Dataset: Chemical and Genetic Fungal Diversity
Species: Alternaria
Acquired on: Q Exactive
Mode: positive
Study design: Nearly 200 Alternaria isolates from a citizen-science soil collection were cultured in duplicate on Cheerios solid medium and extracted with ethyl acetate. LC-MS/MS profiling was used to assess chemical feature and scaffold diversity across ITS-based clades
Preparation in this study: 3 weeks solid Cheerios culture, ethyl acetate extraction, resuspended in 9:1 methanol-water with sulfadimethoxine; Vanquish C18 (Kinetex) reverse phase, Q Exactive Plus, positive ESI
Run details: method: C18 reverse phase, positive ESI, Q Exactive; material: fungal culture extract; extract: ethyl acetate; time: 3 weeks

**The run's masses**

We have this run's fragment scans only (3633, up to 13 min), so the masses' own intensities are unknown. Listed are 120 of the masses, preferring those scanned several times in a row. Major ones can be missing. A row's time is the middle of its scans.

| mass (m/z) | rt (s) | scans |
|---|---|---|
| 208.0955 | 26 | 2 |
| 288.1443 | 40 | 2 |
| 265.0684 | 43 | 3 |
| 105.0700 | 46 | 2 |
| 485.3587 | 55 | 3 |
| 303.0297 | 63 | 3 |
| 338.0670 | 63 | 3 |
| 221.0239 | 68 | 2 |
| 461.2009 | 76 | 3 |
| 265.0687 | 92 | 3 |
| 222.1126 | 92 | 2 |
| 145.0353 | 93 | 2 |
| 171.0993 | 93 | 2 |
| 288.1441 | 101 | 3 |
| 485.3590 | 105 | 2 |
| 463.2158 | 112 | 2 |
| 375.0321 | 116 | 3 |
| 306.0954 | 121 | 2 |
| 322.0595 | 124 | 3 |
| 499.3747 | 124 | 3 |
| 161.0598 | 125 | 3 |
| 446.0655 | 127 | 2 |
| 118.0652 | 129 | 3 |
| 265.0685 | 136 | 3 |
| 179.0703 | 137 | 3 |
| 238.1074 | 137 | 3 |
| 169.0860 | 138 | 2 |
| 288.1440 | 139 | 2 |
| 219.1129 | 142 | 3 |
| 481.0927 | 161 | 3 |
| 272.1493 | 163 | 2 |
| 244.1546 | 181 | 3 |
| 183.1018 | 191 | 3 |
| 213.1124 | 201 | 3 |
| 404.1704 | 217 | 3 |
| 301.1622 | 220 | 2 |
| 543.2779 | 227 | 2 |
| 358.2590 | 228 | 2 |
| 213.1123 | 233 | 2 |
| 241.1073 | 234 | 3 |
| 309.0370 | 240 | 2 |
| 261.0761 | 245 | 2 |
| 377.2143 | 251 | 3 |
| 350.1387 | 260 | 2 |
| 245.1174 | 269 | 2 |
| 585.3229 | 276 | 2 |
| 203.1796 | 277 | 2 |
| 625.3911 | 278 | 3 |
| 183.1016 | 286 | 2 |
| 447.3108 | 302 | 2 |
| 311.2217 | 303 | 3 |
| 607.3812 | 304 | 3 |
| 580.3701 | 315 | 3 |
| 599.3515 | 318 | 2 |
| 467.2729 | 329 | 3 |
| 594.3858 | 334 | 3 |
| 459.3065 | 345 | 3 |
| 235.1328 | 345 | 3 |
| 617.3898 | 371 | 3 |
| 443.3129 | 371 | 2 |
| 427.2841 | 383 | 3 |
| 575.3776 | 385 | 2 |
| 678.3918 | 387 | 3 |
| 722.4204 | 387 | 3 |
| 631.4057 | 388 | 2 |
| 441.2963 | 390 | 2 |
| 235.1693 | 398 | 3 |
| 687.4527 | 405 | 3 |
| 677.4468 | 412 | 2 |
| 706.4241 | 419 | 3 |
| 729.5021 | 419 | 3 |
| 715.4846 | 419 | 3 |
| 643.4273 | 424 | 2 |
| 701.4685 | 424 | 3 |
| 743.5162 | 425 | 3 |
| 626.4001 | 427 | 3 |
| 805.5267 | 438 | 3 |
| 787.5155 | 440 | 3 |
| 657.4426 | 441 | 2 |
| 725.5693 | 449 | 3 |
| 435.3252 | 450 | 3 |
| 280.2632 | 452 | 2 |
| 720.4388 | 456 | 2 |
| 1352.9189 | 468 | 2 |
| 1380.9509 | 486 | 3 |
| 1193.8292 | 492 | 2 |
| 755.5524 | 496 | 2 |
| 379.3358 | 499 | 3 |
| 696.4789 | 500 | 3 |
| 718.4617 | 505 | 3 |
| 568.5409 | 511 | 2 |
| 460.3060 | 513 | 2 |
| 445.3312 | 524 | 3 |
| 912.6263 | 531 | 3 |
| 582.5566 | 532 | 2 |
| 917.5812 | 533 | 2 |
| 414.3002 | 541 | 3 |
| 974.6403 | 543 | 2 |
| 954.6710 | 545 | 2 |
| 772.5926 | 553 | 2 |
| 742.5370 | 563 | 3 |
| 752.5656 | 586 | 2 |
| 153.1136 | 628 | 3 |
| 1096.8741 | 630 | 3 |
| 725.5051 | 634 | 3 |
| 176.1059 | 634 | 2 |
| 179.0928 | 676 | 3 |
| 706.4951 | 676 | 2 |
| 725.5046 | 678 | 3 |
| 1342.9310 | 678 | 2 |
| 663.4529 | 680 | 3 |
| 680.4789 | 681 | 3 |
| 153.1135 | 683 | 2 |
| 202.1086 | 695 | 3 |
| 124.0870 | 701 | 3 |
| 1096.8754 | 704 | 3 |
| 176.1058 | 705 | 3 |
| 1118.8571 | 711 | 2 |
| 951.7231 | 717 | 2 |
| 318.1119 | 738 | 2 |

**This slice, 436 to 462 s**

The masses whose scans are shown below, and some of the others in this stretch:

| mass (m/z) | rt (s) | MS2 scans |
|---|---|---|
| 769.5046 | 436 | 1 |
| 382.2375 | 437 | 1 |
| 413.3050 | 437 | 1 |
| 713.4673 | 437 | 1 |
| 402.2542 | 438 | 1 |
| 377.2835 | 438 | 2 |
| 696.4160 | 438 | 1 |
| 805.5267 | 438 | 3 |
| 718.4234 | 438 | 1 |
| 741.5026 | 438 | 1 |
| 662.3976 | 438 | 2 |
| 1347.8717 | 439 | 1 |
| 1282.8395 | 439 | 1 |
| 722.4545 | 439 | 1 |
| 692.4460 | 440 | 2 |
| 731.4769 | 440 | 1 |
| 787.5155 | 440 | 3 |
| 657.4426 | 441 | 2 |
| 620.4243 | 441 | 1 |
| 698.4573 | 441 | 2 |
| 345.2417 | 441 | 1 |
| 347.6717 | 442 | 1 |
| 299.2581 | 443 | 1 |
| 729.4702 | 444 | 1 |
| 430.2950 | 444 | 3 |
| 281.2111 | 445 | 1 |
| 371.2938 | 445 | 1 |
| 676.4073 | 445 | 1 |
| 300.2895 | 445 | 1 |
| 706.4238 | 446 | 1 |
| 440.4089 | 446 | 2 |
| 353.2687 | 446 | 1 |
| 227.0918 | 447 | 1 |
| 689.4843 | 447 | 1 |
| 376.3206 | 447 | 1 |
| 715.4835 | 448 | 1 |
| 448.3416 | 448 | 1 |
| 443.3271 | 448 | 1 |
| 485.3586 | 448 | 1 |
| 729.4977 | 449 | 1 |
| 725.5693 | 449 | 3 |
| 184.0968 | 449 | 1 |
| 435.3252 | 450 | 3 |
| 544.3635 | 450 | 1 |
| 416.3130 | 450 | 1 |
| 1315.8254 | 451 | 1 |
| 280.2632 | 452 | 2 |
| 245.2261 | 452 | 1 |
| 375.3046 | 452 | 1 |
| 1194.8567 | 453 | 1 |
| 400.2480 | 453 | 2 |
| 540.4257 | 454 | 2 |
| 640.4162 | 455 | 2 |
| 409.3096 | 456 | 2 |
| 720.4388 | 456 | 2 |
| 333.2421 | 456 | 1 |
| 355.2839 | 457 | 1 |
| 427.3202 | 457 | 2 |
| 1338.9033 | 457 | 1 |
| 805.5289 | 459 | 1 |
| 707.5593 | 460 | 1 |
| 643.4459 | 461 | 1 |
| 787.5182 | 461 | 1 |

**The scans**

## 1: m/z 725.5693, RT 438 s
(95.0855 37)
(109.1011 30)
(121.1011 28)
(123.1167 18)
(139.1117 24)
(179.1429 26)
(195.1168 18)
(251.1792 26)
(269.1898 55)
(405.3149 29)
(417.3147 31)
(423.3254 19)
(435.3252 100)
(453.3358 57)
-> Formula candidates: C46H77O6+, score 0.33. Low-mass fragments fit 139.1117 C9H15O+, 123.1167 C9H15+, 121.1011 C9H13+, 109.1011 C8H13+, 95.0855 C7H11+.

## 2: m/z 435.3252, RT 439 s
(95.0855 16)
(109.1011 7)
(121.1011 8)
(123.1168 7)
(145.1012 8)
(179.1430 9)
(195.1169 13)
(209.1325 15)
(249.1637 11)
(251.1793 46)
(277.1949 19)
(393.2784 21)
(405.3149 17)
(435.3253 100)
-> Ion formula C30H43O2+; adduct and structure open. Confidence 0.98.
Peak assignments:
  435.3253: precursor
  405.3149: C29H41O+ (CH2O lost)
  393.2784: C27H37O2+ (C3H6 lost)
  277.1949: C21H25+
  251.1793: C19H23+
  249.1637: C19H21+
  209.1325: C16H17+
  195.1169: C15H15+
  179.1430: C12H19O+
  145.1012: C11H13+
  123.1168: C9H15+
  121.1011: C9H13+
  109.1011: C8H13+
  95.0855: C7H11+

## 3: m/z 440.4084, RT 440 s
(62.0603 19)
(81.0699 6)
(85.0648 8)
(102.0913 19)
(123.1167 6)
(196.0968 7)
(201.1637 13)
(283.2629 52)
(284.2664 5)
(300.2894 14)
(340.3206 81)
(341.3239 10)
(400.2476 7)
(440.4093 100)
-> Likely formula C27H53NO3 ([M+H]+, ion C27H54NO3+). Confidence 0.95.
Peak assignments:
  440.4093: precursor
  340.3206: C21H42NO2+
  300.2894: C18H38NO2+
  283.2629: C18H35O2+
  201.1637: C15H21+
  123.1167: C9H15+
  102.0913: C5H12NO+
  85.0648: C5H9O+
  81.0699: C6H9+
  62.0603: C2H8NO+
Chance of each structure for C27H53NO3 [M+H]+:
  20% CCCCCCCCCCCCCCCC(=O)OCCN1C(C)(C)CC(O)CC1(C)C (in silico)
  80% something else

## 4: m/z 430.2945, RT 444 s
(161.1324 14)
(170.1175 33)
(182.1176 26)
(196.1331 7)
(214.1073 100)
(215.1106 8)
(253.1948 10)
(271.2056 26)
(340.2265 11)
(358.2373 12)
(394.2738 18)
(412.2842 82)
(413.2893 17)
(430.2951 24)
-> [M+H]+ of C26H39NO4; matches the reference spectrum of CCC(C)c1c(O)c(C(=O)C2C3C(C)CC(C)CC3C=CC2C2(C)OC2C)c(O)n1C. A positional isomer or stereoisomer could give the same spectrum.
Peak assignments:
  430.2951: precursor
  412.2842: C26H38NO3+ (H2O lost)
  394.2738: C26H36NO2+ (2 H2O lost)
  358.2373: C22H32NO3+ (*C1C=CC2CC(C)CC(C)C2C1C(=O)c1c(O)c(C(C)CC)n(C)c1O)
  340.2265: C22H30NO2+ (C4H10O2 lost)
  214.1073: C10H16NO4+
  196.1331: C11H18NO2+
  182.1176: C10H16NO2+
  170.1175: C9H16NO2+ (*c1c(O)c(C(C)CC)n(C)c1O)
  161.1324: C12H17+

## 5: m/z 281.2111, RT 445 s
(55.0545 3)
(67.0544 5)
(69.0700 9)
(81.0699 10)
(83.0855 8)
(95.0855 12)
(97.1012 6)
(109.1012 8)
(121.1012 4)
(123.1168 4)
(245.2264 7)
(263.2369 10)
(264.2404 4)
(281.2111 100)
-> Likely formula C17H28O3 ([M+H]+, ion C17H29O3+). Confidence 0.84.
Peak assignments:
  281.2111: precursor
  123.1168: C9H15+
  121.1012: C9H13+
  109.1012: C8H13+
  97.1012: C7H13+
  95.0855: C7H11+
  83.0855: C6H11+
  81.0699: C6H9+
  69.0700: C5H9+
  67.0544: C5H7+
  55.0545: C4H7+

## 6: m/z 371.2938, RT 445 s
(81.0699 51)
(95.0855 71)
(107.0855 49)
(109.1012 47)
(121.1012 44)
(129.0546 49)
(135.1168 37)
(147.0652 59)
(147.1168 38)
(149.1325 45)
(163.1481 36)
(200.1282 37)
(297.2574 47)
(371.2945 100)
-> Ion formula C25H39O2+; adduct and structure open. Confidence 0.99. Class: Prenol lipids.
Peak assignments:
  371.2945: precursor
  297.2574: C22H33+ (C3H6O2 lost)
  163.1481: C12H19+
  149.1325: C11H17+
  147.1168: C11H15+
  135.1168: C10H15+
  121.1012: C9H13+
  109.1012: C8H13+
  107.0855: C8H11+
  95.0855: C7H11+
  81.0699: C6H9+

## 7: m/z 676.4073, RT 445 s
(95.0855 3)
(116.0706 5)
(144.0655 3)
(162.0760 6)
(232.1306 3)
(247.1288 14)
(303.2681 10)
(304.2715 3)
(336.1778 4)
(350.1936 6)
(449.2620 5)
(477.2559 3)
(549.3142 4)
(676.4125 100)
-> Low-mass fragments fit 144.0655 C6H10NO3+, 116.0706 C5H10NO2+, 95.0855 C7H11+.

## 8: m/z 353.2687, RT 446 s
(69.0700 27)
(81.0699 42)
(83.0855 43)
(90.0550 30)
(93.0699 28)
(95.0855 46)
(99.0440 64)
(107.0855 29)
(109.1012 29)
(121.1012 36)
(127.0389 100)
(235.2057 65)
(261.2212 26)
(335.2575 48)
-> Likely formula C21H36O4 ([M+H]+, ion C21H37O4+). Confidence 0.72.
Peak assignments:
  335.2575: C21H35O3+ (H2O lost)
  261.2212: C18H29O+ (C3H8O3 lost)
  235.2057: C16H27O+
  127.0389: C6H7O3+
  121.1012: C9H13+
  109.1012: C8H13+
  107.0855: C8H11+
  99.0440: C5H7O2+
  95.0855: C7H11+
  93.0699: C7H9+
  83.0855: C6H11+
  81.0699: C6H9+
  69.0700: C5H9+

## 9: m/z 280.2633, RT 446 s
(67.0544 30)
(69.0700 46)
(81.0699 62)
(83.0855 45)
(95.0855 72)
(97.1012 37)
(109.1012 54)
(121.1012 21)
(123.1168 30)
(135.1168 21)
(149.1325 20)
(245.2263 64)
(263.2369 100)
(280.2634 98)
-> Tentatively the lipid FA 18:2 amide (C18H33NO, [M+H]+). Confidence 0.66.
Peak assignments:
  280.2634: precursor
  263.2369: C18H31O+ (NH3 lost)
  245.2263: C18H29+ (H2O + NH3 lost)
  149.1325: C11H17+
  135.1168: C10H15+
  123.1168: C9H15+
  121.1012: C9H13+
  109.1012: C8H13+
  97.1012: C7H13+
  95.0855: C7H11+
  83.0855: C6H11+
  81.0699: C6H9+
  69.0700: C5H9+
  67.0544: C5H7+

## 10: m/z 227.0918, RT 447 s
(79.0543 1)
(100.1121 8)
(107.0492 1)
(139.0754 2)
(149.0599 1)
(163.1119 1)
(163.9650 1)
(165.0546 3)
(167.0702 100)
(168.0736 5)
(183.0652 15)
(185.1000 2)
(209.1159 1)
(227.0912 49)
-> Likely formula C11H14O5 ([M+H]+, ion C11H15O5+). Confidence 0.90.
Peak assignments:
  227.0912: precursor
  183.0652: C9H11O4+ (C2H4O lost)
  167.0702: C9H11O3+ (C2H4O2 lost)

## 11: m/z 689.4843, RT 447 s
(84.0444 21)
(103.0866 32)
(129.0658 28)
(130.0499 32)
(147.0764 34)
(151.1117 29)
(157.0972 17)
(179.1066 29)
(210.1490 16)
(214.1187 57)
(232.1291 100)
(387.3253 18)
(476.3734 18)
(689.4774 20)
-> Likely formula C38H64N4O7 ([M+H]+, ion C38H65N4O7+). Confidence 0.82. Class: Peptidomimetics.
Peak assignments:
  689.4774: precursor
  476.3734: C29H50NO4+
  387.3253: C26H43O2+
  232.1291: C9H18N3O4+
  214.1187: C9H16N3O3+
  210.1490: C12H20NO2+
  179.1066: C11H15O2+
  157.0972: C7H13N2O2+
  151.1117: C10H15O+
  147.0764: C5H11N2O3+
  130.0499: C5H8NO3+
  129.0658: C5H9N2O2+
  103.0866: C4H11N2O+
  84.0444: C4H6NO+

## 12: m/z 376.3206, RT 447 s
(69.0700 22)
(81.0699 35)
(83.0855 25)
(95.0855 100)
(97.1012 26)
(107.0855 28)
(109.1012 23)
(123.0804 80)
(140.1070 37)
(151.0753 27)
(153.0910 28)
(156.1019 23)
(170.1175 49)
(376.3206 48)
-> Ion formula C24H42NO2+; adduct and structure open. Confidence 0.97.
Peak assignments:
  376.3206: precursor
  170.1175: C9H16NO2+
  156.1019: C8H14NO2+
  153.0910: C9H13O2+
  151.0753: C9H11O2+
  140.1070: C8H14NO+
  123.0804: C8H11O+
  109.1012: C8H13+
  107.0855: C8H11+
  97.1012: C7H13+
  95.0855: C7H11+
  83.0855: C6H11+
  81.0699: C6H9+
  69.0700: C5H9+

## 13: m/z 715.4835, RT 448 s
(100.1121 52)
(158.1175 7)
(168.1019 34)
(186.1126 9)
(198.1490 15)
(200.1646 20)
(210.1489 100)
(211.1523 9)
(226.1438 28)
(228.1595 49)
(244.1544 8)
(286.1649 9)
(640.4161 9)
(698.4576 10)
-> Likely formula C36H63N3O10 ([M+NH4]+, ion C36H67N4O10+). Confidence 0.90. Class: Peptidomimetics.
Peak assignments:
  698.4576: C36H64N3O10+ (NH3 lost)
  640.4161: C33H58N3O9+ (C3H9NO lost)
  286.1649: C14H24NO5+
  244.1544: C12H22NO4+
  228.1595: C12H22NO3+
  226.1438: C12H20NO3+
  210.1489: C12H20NO2+
  200.1646: C11H22NO2+
  198.1490: C11H20NO2+
  186.1126: C9H16NO3+
  168.1019: C9H14NO2+
  158.1175: C8H16NO2+
  100.1121: C6H14N+

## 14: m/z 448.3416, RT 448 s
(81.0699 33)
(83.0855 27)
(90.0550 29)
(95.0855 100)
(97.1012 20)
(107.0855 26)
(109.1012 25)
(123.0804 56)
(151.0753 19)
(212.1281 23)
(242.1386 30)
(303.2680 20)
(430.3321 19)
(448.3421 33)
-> Ion formula C27H46NO4+; adduct and structure open. Confidence 0.99.
Peak assignments:
  448.3421: precursor
  430.3321: C27H44NO3+ (H2O lost)
  303.2680: C21H35O+
  242.1386: C12H20NO4+
  212.1281: C11H18NO3+
  151.0753: C9H11O2+
  123.0804: C8H11O+
  109.1012: C8H13+
  107.0855: C8H11+
  97.1012: C7H13+
  95.0855: C7H11+
  90.0550: C3H8NO2+
  83.0855: C6H11+
  81.0699: C6H9+

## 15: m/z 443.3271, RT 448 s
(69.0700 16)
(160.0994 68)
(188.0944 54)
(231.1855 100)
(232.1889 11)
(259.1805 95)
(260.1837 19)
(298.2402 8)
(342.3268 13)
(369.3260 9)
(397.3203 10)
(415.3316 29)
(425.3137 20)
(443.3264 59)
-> Tentative composition C27H43N2O3+. Confidence 0.83.
Peak assignments:
  443.3264: precursor
  415.3316: C26H43N2O2+ (CO lost)
  397.3203: C26H41N2O+ (CH2O2 lost)
  369.3260: C25H41N2+ (C2H2O3 lost)
  342.3268: C25H42+•
  259.1805: C16H23N2O+
  231.1855: C15H23N2+
  188.0944: C11H12N2O+•
  160.0994: C10H12N2+•
  69.0700: C5H9+

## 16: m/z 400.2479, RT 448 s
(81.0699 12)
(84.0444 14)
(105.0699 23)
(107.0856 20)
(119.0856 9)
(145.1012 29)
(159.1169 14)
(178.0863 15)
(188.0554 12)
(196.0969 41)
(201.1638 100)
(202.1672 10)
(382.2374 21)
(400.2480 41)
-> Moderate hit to Altersetin, CC=CC=CC1C=CC2CC(C)CCC2C1(C)C(O)=C1C(=O)C(C(C)O)N=C1O; C24H33NO4 as [M+H]+. The formula is firmer than the structure. Alternative with the same formula: CC=CC=CC1C=CC2CC(C)CCC2C1(C)C(=O)c1c(O)[nH]c(C(C)O)c1O. Compound class: Pyrrolines.
Peak assignments:
  400.2480: precursor
  382.2374: C24H32NO3+ (H2O lost)
  201.1638: C15H21+
  196.0969: C10H14NO3+
  178.0863: C10H12NO2+
  159.1169: C12H15+
  145.1012: C11H13+
  119.0856: C9H11+
  107.0856: C8H11+
  105.0699: C8H9+
  84.0444: C4H6NO+
  81.0699: C6H9+

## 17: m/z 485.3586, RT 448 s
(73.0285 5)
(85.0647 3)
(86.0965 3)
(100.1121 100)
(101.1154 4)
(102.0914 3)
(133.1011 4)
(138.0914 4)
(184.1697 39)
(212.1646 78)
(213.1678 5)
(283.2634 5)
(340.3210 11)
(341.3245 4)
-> Formula candidates: C26H49N2O6+, score 0.59. Under C26H49N2O6+: peaks explained: 340.3210 C21H42NO2+, 283.2634 C18H35O2+, 212.1646 C12H22NO2+, 184.1697 C11H22NO+, 100.1121 C6H14N+, 73.0285 C3H5O2+.

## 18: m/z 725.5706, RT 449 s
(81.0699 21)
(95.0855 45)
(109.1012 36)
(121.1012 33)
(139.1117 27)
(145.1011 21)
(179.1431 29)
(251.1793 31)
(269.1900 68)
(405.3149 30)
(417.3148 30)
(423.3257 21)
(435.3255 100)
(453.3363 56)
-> Formula candidates: C46H77O6+, score 0.73. If right, neutral C46H76O6, [M+H]+. Under C46H77O6+: assigned ions: 453.3363 C30H45O3+, 435.3255 C30H43O2+, 423.3257 C29H43O2+, 405.3149 C29H41O+, 269.1900 C19H25O+, 251.1793 C19H23+, 179.1431 C12H19O+, 145.1011 C11H13+, 139.1117 C9H15O+, 121.1012 C9H13+, 109.1012 C8H13+, 95.0855 C7H11+, 81.0699 C6H9+.

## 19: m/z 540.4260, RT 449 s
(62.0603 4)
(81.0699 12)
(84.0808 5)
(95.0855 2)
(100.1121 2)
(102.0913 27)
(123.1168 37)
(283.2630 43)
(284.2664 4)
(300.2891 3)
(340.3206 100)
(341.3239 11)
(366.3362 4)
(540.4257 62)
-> Likely formula C31H57NO6 ([M+H]+, ion C31H58NO6+). Confidence 0.96. Class: Fatty Acyls.
Peak assignments:
  540.4257: precursor
  366.3362: C23H44NO2+
  340.3206: C21H42NO2+
  283.2630: C18H35O2+
  123.1168: C9H15+
  102.0913: C5H12NO+
  84.0808: C5H10N+
  81.0699: C6H9+
  62.0603: C2H8NO+
Chance of each structure for C31H57NO6 [M+H]+:
  23% CCCCCCCCCCCCCCCC(=O)OCCN1C(C)(C)CC(OC(=O)CCC(=O)O)CC1(C)C (in silico)
  77% something else

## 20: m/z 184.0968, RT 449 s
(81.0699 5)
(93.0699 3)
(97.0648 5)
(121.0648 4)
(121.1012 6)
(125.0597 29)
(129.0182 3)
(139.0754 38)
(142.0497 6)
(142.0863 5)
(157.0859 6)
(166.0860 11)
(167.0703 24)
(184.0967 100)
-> Likely formula C9H13NO3 ([M+H]+, ion C9H14NO3+). Confidence 0.91.
Peak assignments:
  184.0967: precursor
  167.0703: C9H11O3+ (NH3 lost)
  166.0860: C9H12NO2+ (H2O lost)
  157.0859: C8H13O3+ (HCN lost)
  142.0863: C7H12NO2+ (C2H2O lost)
  142.0497: C6H8NO3+ (C3H6 lost)
  139.0754: C8H11O2+ (CH3NO lost)
  125.0597: C7H9O2+ (C2H5NO lost)
  121.0648: C8H9O+ (CH5NO2 lost)
  97.0648: C6H9O+ (C3H5NO2 lost)
  93.0699: C7H9+ (C2H5NO3 lost)
  81.0699: C6H9+
Chance of each structure for C9H13NO3 [M+H]+:
  15% 3-Aipta, CC(=O)C1=C(O)C(C(C)C)NC1=O
  85% something else

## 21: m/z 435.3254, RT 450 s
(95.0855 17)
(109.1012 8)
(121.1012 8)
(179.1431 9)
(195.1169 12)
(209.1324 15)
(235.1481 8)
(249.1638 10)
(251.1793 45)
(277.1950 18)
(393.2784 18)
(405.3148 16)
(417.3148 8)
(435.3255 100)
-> Ion formula C30H43O2+; adduct and structure open. Confidence 0.98.
Peak assignments:
  435.3255: precursor
  417.3148: C30H41O+ (H2O lost)
  405.3148: C29H41O+ (CH2O lost)
  393.2784: C27H37O2+ (C3H6 lost)
  277.1950: C21H25+
  251.1793: C19H23+
  249.1638: C19H21+
  235.1481: C18H19+
  209.1324: C16H17+
  195.1169: C15H15+
  179.1431: C12H19O+
  121.1012: C9H13+
  109.1012: C8H13+
  95.0855: C7H11+

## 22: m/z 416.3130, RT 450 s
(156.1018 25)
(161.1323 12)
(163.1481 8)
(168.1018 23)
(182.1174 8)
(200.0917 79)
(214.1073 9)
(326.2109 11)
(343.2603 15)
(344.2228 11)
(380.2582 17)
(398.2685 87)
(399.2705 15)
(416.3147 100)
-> Low-mass fragments fit 163.1481 C12H19+, 161.1323 C12H17+, 156.1018 C8H14NO2+.

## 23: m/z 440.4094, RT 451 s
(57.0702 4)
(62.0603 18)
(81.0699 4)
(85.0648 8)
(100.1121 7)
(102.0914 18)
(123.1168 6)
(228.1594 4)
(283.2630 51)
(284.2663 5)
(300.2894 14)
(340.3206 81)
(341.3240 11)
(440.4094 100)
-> Likely formula C27H53NO3 ([M+H]+, ion C27H54NO3+). Confidence 0.95. Class: Fatty Acyls.
Peak assignments:
  440.4094: precursor
  340.3206: C21H42NO2+
  300.2894: C18H38NO2+
  283.2630: C18H35O2+
  228.1594: C12H22NO3+
  123.1168: C9H15+
  102.0914: C5H12NO+
  100.1121: C6H14N+
  85.0648: C5H9O+
  81.0699: C6H9+
  62.0603: C2H8NO+
  57.0702: C4H9+
Chance of each structure for C27H53NO3 [M+H]+:
  20% CCCCCCCCCCCCCCCC(=O)OCCN1C(C)(C)CC(O)CC1(C)C (in silico)
  80% something else

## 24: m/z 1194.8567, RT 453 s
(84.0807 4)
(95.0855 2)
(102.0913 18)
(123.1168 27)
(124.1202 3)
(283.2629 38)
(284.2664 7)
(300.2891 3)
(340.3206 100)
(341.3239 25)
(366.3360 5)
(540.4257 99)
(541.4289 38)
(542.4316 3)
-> Low-mass fragments fit 123.1168 C9H15+, 102.0913 C5H12NO+.

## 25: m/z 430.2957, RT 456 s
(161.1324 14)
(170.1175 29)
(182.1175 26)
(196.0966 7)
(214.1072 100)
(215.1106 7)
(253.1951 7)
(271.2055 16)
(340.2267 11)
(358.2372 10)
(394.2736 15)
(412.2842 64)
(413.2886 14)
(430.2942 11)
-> Level 2: C26H39NO4 | [M+H]+ | C1=CC(C2(C)OC2C)C(C(=O)c2c(O)c(C(C)CC)n(C)c2O)C2C(C)CC(C)CC12.
Peak assignments:
  430.2942: precursor
  412.2842: C26H38NO3+ (H2O lost)
  394.2736: C26H36NO2+ (2 H2O lost)
  358.2372: C22H32NO3+ (*C1C=CC2CC(C)CC(C)C2C1C(=O)c1c(O)c(C(C)CC)n(C)c1O)
  340.2267: C22H30NO2+ (C4H10O2 lost)
  214.1072: C10H16NO4+
  196.0966: C10H14NO3+ (*C(=O)c1c(O)c(C(C)CC)n(C)c1O)
  182.1175: C10H16NO2+
  170.1175: C9H16NO2+ (*c1c(O)c(C(C)CC)n(C)c1O)
  161.1324: C12H17+

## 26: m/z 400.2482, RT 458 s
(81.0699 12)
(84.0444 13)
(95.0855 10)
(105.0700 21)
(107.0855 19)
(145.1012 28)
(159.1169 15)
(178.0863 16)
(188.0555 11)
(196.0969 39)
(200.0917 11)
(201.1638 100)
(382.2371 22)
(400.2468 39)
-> Tentative: Altersetin (C24H33NO4, [M+H]+), CC=CC=CC1C=CC2CC(C)CCC2C1(C)C(O)=C1C(=O)C(C(C)O)N=C1O, or a close isomer. Ambiguous: CC=CC=CC1C=CC2CC(C)CCC2C1(C)C(=O)c1c(O)[nH]c(C(C)O)c1O fits too. (Pyrrolines).
Peak assignments:
  400.2468: precursor
  382.2371: C24H32NO3+ (H2O lost)
  201.1638: C15H21+
  196.0969: C10H14NO3+
  178.0863: C10H12NO2+
  159.1169: C12H15+
  145.1012: C11H13+
  107.0855: C8H11+
  105.0700: C8H9+
  95.0855: C7H11+
  84.0444: C4H6NO+
  81.0699: C6H9+

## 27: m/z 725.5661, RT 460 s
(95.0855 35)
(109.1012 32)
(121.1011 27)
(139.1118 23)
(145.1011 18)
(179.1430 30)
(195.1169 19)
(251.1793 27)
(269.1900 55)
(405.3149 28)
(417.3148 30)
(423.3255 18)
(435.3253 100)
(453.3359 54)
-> Low-mass fragments fit 145.1011 C11H13+, 139.1118 C9H15O+, 121.1011 C9H13+, 109.1012 C8H13+, 95.0855 C7H11+.

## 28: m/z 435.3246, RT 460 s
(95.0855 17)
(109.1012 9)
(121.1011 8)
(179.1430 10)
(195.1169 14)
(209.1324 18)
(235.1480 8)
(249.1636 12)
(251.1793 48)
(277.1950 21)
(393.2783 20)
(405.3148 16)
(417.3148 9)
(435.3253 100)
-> Ion formula C30H43O2+; adduct and structure open. Confidence 0.98.
Peak assignments:
  435.3253: precursor
  417.3148: C30H41O+ (H2O lost)
  405.3148: C29H41O+ (CH2O lost)
  393.2783: C27H37O2+ (C3H6 lost)
  277.1950: C21H25+
  251.1793: C19H23+
  249.1636: C19H21+
  235.1480: C18H19+
  209.1324: C16H17+
  195.1169: C15H15+
  179.1430: C12H19O+
  121.1011: C9H13+
  109.1012: C8H13+
  95.0855: C7H11+

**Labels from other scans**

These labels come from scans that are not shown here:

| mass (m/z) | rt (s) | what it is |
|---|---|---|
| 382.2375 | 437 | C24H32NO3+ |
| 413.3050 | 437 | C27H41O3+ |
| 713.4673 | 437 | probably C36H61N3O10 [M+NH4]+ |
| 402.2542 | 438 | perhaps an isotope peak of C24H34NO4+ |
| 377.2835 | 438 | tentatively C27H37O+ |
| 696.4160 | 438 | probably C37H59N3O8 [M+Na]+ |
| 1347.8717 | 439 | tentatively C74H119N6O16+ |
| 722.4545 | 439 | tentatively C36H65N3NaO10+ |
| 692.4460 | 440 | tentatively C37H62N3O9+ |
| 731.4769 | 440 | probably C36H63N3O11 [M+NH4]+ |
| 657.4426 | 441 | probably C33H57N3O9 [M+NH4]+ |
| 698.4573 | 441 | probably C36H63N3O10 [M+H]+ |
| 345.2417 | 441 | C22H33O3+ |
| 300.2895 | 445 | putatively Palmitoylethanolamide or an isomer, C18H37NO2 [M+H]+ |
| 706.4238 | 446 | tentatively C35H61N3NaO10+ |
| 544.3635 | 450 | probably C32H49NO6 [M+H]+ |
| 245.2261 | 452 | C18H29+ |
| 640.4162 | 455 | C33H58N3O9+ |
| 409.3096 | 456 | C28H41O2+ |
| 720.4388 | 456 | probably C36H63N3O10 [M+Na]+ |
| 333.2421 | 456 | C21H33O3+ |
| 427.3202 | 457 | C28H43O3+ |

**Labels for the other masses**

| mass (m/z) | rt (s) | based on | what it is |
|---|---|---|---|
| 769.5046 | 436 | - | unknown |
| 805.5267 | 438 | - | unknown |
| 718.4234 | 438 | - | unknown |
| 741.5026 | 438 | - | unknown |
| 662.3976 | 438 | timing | probably [M+Na]+ of the molecule that gives 657.4426 (C33H57N3O9) |
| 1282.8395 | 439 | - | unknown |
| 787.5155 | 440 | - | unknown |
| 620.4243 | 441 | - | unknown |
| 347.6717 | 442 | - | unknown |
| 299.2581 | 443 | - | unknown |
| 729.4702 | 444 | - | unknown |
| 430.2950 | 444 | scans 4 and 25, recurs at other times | putatively CCC(C)c1c(O)c(C(=O)C2C3C(C)CC(C)CC3C=CC2C2(C)OC2C)c(O)n1C, C26H39NO4 [M+H]+ (perhaps background, or a peak's tail) |
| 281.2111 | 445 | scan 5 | probably C17H28O3 [M+H]+ |
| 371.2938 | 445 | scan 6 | C25H39O2+ |
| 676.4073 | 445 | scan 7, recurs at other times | unknown (perhaps background, or a peak's tail) |
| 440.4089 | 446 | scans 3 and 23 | probably C27H53NO3 [M+H]+ |
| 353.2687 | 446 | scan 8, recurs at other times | probably C21H36O4 [M+H]+ (perhaps background, or a peak's tail) |
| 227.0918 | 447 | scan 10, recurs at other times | probably C11H14O5 [M+H]+ (perhaps background, or a peak's tail) |
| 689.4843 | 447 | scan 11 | probably C38H64N4O7 [M+H]+ |
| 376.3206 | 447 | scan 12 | C24H42NO2+ |
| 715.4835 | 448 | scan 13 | probably C36H63N3O10 [M+NH4]+ |
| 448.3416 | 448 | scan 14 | C27H46NO4+ |
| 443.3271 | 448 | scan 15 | tentatively C27H43N2O3+ |
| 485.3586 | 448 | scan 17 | unknown |
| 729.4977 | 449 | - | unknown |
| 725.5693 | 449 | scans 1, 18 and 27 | unknown |
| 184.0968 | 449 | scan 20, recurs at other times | probably C9H13NO3 [M+H]+ (perhaps background, or a peak's tail) |
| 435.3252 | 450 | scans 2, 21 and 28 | C30H43O2+ |
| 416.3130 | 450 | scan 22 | unknown |
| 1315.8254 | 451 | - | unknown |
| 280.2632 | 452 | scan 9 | tentatively FA 18:2 amide, C18H33NO [M+H]+ |
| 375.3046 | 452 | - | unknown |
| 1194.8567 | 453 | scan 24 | unknown |
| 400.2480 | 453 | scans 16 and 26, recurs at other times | tentatively Altersetin or an isomer, C24H33NO4 [M+H]+ (perhaps background, or a peak's tail) |
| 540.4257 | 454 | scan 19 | probably C31H57NO6 [M+H]+ |
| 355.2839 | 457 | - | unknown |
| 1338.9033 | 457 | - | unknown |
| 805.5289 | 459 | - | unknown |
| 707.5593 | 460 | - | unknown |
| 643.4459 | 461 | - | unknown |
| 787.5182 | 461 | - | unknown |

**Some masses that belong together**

- At 441 s, 2 masses probably come from one molecule, C33H57N3O9: 657.4426 [M+NH4]+ and 662.3976 [M+Na]+.